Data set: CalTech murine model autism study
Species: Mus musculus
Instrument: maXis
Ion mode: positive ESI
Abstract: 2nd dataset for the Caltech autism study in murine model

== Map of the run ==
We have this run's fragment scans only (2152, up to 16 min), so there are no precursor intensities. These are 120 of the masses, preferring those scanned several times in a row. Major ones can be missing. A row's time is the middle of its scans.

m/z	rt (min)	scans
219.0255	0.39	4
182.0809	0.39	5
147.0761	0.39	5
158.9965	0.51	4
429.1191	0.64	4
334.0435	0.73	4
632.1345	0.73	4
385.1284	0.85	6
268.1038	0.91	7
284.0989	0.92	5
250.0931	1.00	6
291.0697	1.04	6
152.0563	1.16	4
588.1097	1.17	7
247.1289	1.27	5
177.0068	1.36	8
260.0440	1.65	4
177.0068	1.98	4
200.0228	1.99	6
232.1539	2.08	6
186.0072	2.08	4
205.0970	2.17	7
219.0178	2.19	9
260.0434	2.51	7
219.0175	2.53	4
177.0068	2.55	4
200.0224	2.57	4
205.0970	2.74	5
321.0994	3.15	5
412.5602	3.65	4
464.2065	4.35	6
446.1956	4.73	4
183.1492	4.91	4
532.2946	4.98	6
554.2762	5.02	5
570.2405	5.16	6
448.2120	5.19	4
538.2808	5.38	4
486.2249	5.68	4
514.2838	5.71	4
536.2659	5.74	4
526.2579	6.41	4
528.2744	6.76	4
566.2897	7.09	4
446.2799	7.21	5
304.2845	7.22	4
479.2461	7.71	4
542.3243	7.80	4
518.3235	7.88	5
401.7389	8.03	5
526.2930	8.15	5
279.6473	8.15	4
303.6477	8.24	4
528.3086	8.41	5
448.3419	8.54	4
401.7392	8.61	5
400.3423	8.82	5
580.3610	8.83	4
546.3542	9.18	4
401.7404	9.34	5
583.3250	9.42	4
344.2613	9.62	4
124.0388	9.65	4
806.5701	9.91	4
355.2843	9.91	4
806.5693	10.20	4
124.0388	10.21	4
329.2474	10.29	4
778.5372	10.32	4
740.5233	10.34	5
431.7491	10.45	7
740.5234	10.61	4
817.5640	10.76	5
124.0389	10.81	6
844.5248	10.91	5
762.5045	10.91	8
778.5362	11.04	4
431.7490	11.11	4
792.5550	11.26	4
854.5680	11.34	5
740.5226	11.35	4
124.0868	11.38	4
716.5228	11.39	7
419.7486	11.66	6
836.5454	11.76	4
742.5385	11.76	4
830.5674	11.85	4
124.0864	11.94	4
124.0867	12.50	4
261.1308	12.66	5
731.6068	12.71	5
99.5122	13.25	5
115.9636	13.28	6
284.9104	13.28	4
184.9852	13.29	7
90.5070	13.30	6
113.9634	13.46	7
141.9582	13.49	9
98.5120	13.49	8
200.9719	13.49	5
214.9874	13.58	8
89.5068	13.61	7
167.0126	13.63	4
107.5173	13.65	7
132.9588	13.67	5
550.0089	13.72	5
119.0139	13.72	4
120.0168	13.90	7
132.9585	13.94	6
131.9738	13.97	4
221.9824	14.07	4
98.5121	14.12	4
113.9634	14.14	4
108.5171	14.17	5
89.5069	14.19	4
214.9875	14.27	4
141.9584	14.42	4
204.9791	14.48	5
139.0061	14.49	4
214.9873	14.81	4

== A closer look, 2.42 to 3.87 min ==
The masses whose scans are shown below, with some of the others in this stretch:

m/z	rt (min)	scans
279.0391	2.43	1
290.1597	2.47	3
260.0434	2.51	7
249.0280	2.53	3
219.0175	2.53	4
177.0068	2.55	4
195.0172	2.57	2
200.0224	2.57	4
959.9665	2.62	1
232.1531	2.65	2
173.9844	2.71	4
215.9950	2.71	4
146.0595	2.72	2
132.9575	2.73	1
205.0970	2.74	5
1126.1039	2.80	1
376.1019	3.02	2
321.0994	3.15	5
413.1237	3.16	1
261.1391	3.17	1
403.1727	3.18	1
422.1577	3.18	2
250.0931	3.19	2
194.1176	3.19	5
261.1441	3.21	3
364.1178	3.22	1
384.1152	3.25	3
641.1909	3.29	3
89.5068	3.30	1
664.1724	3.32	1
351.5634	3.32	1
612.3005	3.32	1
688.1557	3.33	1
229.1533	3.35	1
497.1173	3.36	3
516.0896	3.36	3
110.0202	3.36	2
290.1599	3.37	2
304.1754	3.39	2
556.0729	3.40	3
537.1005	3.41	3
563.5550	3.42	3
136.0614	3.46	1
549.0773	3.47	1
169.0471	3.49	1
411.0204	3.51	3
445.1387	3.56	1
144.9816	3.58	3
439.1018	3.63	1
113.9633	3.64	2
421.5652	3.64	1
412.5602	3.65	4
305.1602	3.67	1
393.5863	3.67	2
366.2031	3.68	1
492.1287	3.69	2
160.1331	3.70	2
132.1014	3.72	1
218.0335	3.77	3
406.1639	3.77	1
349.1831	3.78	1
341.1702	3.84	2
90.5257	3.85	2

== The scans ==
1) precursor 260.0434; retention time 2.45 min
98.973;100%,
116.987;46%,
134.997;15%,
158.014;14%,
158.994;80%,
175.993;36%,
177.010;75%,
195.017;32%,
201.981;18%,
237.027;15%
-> Reads as calcium adduct ion (CaC8H14NO6+). This scan alone may not settle the call. Estimated probability 0.81.

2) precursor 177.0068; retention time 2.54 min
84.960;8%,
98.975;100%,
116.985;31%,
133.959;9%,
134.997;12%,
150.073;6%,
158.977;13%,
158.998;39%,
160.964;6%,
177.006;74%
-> Reads as inorganic or metal-containing ion. Estimated probability 0.80.

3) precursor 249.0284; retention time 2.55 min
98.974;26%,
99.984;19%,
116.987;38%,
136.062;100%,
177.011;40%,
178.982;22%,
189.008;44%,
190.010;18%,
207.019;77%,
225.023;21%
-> Precursor loses C2H4O2 to 189.008, C5H8O4 to 116.987. Formula: undetermined. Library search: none.

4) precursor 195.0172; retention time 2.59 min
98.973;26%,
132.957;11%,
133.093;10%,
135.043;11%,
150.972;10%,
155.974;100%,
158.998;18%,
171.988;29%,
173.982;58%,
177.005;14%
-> Reads as iron adduct ion (FeC4H13NO4+). Estimated probability 0.57.

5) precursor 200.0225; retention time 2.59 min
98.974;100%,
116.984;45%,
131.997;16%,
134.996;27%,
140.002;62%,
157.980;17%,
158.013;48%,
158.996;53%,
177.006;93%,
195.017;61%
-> Reads as calcium adduct ion (CaC6H10NO4+). Estimated probability 0.97.

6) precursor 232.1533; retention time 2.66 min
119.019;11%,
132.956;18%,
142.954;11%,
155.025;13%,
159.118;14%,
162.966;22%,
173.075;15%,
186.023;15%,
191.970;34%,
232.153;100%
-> Best ion formula, uncertain: C11H22NO4+. This scan alone may not settle the call. Much of the strong signal is not assigned to this ion.

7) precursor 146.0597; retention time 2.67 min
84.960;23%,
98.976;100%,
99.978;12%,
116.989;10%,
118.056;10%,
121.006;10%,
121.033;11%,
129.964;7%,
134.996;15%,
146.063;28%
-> Best ion formula, uncertain: C9H8NO+. Much of the strong signal is not assigned to this ion.

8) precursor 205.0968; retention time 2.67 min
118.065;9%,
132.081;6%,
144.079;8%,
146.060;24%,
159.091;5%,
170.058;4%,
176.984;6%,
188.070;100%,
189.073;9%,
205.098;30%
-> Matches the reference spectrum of Tryptophan. Formula C11H12N2O2, ion [M+H]+, structure C(N)(Cc1c[nH]c2ccccc12)C(=O)O. The isomer O=C(O)CNCc1c[nH]c2ccccc12 fits about as well.
Peaks: 205.098 = C11H13N2O2+ precursor; 188.070 = C11H10NO2+ loss of NH3; 159.091 = C10H11N2+ loss of CH2O2; 146.060 = C9H8NO+ loss of C2H5NO; 132.081 = C9H10N+ loss of C2H3NO2; 118.065 = C8H8N+ loss of C3H5NO2

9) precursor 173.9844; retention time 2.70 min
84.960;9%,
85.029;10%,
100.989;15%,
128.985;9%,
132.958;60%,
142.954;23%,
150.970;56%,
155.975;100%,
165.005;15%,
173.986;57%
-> Reads as inorganic or metal-containing ion. Estimated probability 0.80.

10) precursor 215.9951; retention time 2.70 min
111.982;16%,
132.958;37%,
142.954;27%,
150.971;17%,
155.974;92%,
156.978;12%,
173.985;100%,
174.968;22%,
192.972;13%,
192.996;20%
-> Reads as inorganic or metal-containing ion. Estimated probability 0.80.

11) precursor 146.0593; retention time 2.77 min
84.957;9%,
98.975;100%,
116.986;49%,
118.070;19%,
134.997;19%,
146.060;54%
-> Best ion formula, uncertain: C9H8NO+. This scan alone may not settle the call. Much of the strong signal is not assigned to this ion.

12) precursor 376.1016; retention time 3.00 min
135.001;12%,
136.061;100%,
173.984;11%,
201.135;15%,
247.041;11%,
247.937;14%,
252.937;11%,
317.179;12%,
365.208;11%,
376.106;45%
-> Ion C12H19N5O7P+, likely [M+H]+ of C12H18N5O7P; structure open. This scan alone may not settle the call. Estimated probability 0.90.
Ranked candidates for C12H18N5O7P [M+H]+: CCOP(=O)(O)OCC1OC(n2cnc3c(N)ncnc32)C(O)C1O 0.21; none of these 0.79

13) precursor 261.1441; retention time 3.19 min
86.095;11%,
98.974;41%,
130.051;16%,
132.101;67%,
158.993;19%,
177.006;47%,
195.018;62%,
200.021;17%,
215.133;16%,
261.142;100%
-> Best ion formula, uncertain: C11H21N2O5+. Much of the strong signal is not assigned to this ion.

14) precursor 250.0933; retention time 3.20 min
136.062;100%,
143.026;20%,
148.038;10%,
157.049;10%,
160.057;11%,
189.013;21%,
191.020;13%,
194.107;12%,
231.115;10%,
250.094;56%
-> Best ion formula, uncertain: C10H12N5O3+. Estimated probability 0.53.
Peaks: 250.094 = C10H12N5O3+ precursor; 136.062 = C5H6N5+ loss of C5H6O3

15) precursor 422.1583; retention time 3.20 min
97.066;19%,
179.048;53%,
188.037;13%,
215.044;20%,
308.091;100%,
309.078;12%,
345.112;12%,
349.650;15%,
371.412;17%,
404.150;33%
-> Tentative formulas, best first: C16H28N3O8S+ 0.32. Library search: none.

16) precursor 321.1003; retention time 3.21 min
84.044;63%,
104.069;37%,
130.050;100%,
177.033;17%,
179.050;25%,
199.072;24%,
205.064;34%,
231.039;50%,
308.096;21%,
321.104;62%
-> Formula: undetermined. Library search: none.

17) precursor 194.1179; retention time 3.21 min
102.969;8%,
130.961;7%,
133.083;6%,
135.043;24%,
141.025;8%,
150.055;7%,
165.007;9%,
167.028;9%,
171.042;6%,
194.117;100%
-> Best ion formula, uncertain: C11H16NO2+. This scan alone may not settle the call.

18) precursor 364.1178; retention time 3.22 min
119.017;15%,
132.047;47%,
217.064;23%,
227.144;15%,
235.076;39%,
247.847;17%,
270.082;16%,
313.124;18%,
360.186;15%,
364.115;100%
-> Precursor loses C5H7NO3 to 235.076. Formula: undetermined. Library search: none.

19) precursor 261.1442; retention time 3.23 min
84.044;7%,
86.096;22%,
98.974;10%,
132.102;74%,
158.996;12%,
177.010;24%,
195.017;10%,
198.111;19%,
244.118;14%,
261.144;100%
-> Tentatively gamma-Glutamylleucine, CC(C)CC(NC(=O)CCC(N)C(=O)O)C(=O)O or a related isomer (C11H20N2O5, [M+H]+). Estimated probability 0.58.
Ranked candidates for C11H20N2O5 [M+H]+: gamma-Glutamylleucine, CC(C)CC(NC(=O)CCC(N)C(=O)O)C(=O)O 0.32; gamma-Glu-Ile, CCC(C)C(NC(=O)CCC(N)C(=O)O)C(=O)O 0.27; 2-[[(4S)-4-amino-4-carboxybutanoyl]amino]hexanoic acid, CCCCC(NC(=O)CCC(N)C(=O)O)C(=O)O 0.06; none of these 0.35
Peaks: 261.144 = C11H21N2O5+ precursor; 244.118 = C11H18NO5+ loss of NH3; 198.111 = C10H16NO3+ loss of CH5NO2; 132.102 = C6H14NO2+ loss of C5H7NO3; 86.096 = C5H12N+ loss of C6H9NO5; 84.044 = C4H6NO+ loss of C7H15NO4

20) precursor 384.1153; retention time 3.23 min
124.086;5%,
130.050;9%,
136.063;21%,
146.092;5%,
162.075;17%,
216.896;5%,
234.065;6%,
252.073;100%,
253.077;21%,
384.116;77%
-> [M+H]+ of C14H17N5O8, probably S-N6-succinyladenosine, O=C(O)CC(Nc1ncnc2c1ncn2C1OC(CO)C(O)C1O)C(=O)O. Estimated probability 0.81.
Ranked candidates for C14H17N5O8 [M+H]+: S-N6-succinyladenosine, O=C(O)CC(Nc1ncnc2c1ncn2C1OC(CO)C(O)C1O)C(=O)O 0.81; none of these 0.19
Peaks: 384.116 = C14H18N5O8+ precursor; 252.073 = C9H10N5O4+ (*n1cnc2c(NC(CC(=O)O)C(=O)O)ncnc21); 162.075 = C6H12NO4+; 146.092 = C5H12N3O2+; 136.063 = C7H8N2O+•; 130.050 = C5H8NO3+; 124.086 = C6H10N3+

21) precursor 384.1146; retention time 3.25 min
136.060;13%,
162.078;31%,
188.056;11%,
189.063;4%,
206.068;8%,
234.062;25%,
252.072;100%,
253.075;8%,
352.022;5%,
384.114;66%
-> C14H17N5O8, [M+H]+: S-N6-succinyladenosine or an isomer (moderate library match). O=C(O)CC(Nc1ncnc2c1ncn2C1OC(CO)C(O)C1O)C(=O)O.
Peaks: 384.114 = C14H18N5O8+ precursor; 252.072 = C9H10N5O4+ loss of C5H8O4; 234.062 = C9H8N5O3+ loss of C5H10O5; 136.060 = C4H10NO4+

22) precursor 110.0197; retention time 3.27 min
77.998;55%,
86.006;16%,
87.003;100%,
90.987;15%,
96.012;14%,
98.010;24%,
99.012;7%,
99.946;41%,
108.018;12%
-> Reads as inorganic or metal-containing ion. This scan alone may not settle the call. Estimated probability 0.79.

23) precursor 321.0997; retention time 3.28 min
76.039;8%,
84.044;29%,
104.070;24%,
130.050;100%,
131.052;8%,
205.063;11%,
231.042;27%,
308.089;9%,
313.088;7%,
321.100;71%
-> Formula: undetermined. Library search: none.

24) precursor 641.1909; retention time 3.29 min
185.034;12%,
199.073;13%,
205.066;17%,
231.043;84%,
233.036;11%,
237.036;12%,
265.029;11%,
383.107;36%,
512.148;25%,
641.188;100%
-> Precursor loses C5H7NO3 to 512.148. Formula: undetermined. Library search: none.

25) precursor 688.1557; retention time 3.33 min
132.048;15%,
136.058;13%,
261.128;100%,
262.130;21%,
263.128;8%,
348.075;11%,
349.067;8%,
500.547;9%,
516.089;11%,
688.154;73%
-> Tentatively 3'-Dephosphocoenzyme A, CC(C)(COP(=O)(O)OP(=O)(O)OCC1OC(n2cnc3c(N)ncnc32)C(O)C1O)C(O)C(=O)NCCC(=O)NCCS (C21H35N7O13P2S, [M+H]+). Estimated probability 0.58. Likely class: Purine nucleotides.
Ranked candidates for C21H35N7O13P2S [M+H]+: 3'-Dephosphocoenzyme A, CC(C)(COP(=O)(O)OP(=O)(O)OCC1OC(n2cnc3c(N)ncnc32)C(O)C1O)C(O)C(=O)NCCC(=O)NCCS 0.58; none of these 0.42
Peaks: 132.048 = C5H10NOS+

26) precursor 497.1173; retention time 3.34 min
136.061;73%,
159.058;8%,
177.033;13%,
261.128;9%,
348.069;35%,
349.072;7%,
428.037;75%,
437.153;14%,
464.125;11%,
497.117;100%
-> Ion C18H22N6O9P+, likely [M+H]+ of C18H21N6O9P; structure open. Estimated probability 0.71. Likely class: Purine nucleotides. This scan alone may not settle the call.
Ranked candidates for C18H21N6O9P [M+H]+: 2-Amino-3-hydroxy-4-methylbenzoyl-AMP, Cc1ccc(C(=O)OP(=O)(O)OCC2OC(n3cnc4c(N)ncnc43)C(O)C2O)c(N)c1O 0.31; Cc1ncc(COP(=O)(O)OC2C(CO)OC(n3cnc4c(N)ncnc43)C2O)c(C=O)c1O 0.11; none of these 0.58

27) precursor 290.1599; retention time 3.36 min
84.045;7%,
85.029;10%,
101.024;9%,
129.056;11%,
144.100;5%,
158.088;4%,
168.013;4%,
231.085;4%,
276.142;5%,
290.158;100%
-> CAR 6:1;O2, C13H23NO6, [M+H]+; acylcarnitine by its class-specific fragments.
Peaks: 290.158 = C13H24NO6+ precursor; 231.085 = C10H15O6+ loss of C3H9N; 101.024 = C4H5O3+ loss of C9H19NO3

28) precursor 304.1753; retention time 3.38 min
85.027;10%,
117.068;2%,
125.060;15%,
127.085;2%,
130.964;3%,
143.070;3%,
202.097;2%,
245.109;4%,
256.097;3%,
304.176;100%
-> Lipid: CAR 7:1;O2 (C14H25NO6, [M+H]+).
Peaks: 304.176 = C14H26NO6+ precursor; 143.070 = C7H11O3+ loss of C7H15NO3; 125.060 = C7H9O2+ loss of C7H17NO4

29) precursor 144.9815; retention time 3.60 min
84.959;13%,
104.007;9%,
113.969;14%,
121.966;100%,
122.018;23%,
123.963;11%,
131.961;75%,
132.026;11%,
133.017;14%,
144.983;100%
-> Reads as inorganic or metal-containing ion. Estimated probability 0.80.

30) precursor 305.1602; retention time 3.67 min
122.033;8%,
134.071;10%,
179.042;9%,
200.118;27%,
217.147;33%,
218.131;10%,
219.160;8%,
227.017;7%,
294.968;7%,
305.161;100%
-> Precursor loses C3H2O3 to 219.160. Tentative formulas, best first: C15H21N4O3+ 0.75. The first would be C15H20N4O3 as [M+H]+. Assuming C15H21N4O3+: peaks explained: 219.160 C12H19N4+, 200.118 C12H14N3+, 134.071 C7H8N3+. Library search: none.

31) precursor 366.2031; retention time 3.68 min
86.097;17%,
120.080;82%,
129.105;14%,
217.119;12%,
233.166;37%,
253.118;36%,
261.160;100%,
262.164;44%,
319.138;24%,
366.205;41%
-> Best ion formula, uncertain: C18H28N3O5+. Estimated probability 0.59.
Ranked candidates for C18H27N3O5 [M+H]+: Phe-Leu-Ser, CC(C)CC(NC(=O)C(N)Cc1ccccc1)C(=O)NC(CO)C(=O)O 0.14; Phe-Ile-Ser, CCC(C)C(NC(=O)C(N)Cc1ccccc1)C(=O)NC(CO)C(=O)O 0.12; Leu-Phe-Ser, CC(C)CC(N)C(=O)NC(Cc1ccccc1)C(=O)NC(CO)C(=O)O 0.12; Ile-Phe-Ser, CCC(C)C(N)C(=O)NC(Cc1ccccc1)C(=O)NC(CO)C(=O)O 0.07; none of these 0.55
Peaks: 366.205 = C18H28N3O5+ precursor; 261.160 = C15H21N2O2+ loss of C3H7NO3; 253.118 = C12H17N2O4+ loss of C6H11NO; 217.119 = C9H17N2O4+ loss of C9H11NO; 120.080 = C8H10N+; 86.097 = C5H12N+

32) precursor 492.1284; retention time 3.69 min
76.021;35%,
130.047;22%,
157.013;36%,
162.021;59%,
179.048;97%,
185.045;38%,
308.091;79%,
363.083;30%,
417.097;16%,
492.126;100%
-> Best ion formula, uncertain: C18H26N3O11S+. Estimated probability 0.57.
Peaks: 492.126 = C18H26N3O11S+ precursor; 417.097 = C16H21N2O9S+ loss of C2H5NO2; 185.045 = C8H9O5+; 162.021 = C5H8NO3S+; 157.013 = C6H5O5+; 76.021 = C2H6NS+

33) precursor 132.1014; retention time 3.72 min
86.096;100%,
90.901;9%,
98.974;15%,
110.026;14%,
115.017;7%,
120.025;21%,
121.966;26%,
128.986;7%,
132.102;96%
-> Ion C6H14NO2+, likely [M+H]+ of C6H13NO2; structure open. Estimated probability 0.98.
Ranked candidates for C6H13NO2 [M+H]+: Isoleucine, CCC(C)C(N)C(=O)O 0.18; Leucine, CC(C)CC(N)C(=O)O 0.05; none of these 0.77
Peaks: 132.102 = C6H14NO2+ precursor; 86.096 = C5H12N+ loss of CH2O2

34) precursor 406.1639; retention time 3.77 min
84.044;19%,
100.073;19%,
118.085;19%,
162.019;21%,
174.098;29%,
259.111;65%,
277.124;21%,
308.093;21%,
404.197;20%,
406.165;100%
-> Formula: undetermined. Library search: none.

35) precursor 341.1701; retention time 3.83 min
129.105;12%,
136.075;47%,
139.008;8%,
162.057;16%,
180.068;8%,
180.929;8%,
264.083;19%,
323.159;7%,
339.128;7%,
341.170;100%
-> Precursor loses H2O to 323.159. Formula: undetermined. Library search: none.

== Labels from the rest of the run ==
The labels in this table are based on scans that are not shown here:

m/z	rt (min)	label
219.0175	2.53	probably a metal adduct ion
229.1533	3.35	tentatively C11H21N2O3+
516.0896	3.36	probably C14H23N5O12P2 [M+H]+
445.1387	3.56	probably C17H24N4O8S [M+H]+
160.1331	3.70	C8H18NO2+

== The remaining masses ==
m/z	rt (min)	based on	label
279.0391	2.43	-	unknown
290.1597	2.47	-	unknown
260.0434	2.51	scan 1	probably a calcium adduct ion
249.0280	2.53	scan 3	unknown
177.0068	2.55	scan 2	probably an inorganic or metal-containing ion
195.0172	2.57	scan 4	probably an iron adduct ion
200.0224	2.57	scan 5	probably a calcium adduct ion
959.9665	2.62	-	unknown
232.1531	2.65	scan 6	tentatively C11H22NO4+ (the spectrum may be mixed)
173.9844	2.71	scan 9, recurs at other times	probably an inorganic or metal-containing ion (perhaps background, or a peak's tail)
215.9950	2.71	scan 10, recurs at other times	probably an inorganic or metal-containing ion (perhaps background, or a peak's tail)
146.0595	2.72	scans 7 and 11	tentatively C9H8NO+ (the spectrum may be mixed)
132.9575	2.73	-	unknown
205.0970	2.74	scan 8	putatively Tryptophan or an isomer, C11H12N2O2 [M+H]+
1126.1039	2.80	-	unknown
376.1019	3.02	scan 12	probably C12H18N5O7P [M+H]+
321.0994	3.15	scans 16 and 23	unknown
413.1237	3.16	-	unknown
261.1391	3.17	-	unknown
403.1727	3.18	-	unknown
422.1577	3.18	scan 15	unknown
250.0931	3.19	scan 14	tentatively C10H12N5O3+
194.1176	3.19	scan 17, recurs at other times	tentatively C11H16NO2+ (perhaps background, or a peak's tail)
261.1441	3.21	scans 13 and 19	tentatively gamma-Glutamylleucine or an isomer, C11H20N2O5 [M+H]+
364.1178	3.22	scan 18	unknown
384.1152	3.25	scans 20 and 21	likely S-N6-succinyladenosine, C14H17N5O8 [M+H]+
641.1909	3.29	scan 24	unknown
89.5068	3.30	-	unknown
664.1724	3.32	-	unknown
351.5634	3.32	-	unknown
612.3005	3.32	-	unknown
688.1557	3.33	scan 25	tentatively 3'-Dephosphocoenzyme A, C21H35N7O13P2S [M+H]+
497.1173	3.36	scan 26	probably C18H21N6O9P [M+H]+
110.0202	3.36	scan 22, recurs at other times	probably an inorganic or metal-containing ion (perhaps background, or a peak's tail)
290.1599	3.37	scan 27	CAR 6:1;O2, C13H23NO6 [M+H]+
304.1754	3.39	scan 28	CAR 7:1;O2, C14H25NO6 [M+H]+
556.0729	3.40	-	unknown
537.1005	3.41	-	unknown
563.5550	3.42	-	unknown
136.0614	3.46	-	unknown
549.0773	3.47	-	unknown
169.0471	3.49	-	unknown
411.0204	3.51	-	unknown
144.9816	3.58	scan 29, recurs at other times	probably an inorganic or metal-containing ion (perhaps background, or a peak's tail)
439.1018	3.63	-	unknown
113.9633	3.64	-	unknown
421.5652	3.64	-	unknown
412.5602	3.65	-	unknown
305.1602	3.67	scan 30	unknown
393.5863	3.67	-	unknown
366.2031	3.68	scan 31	tentatively C18H28N3O5+
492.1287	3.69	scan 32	tentatively C18H26N3O11S+
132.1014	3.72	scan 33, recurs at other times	probably C6H13NO2 [M+H]+ (perhaps background, or a peak's tail)
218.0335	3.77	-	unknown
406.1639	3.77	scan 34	unknown
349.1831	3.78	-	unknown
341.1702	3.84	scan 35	unknown
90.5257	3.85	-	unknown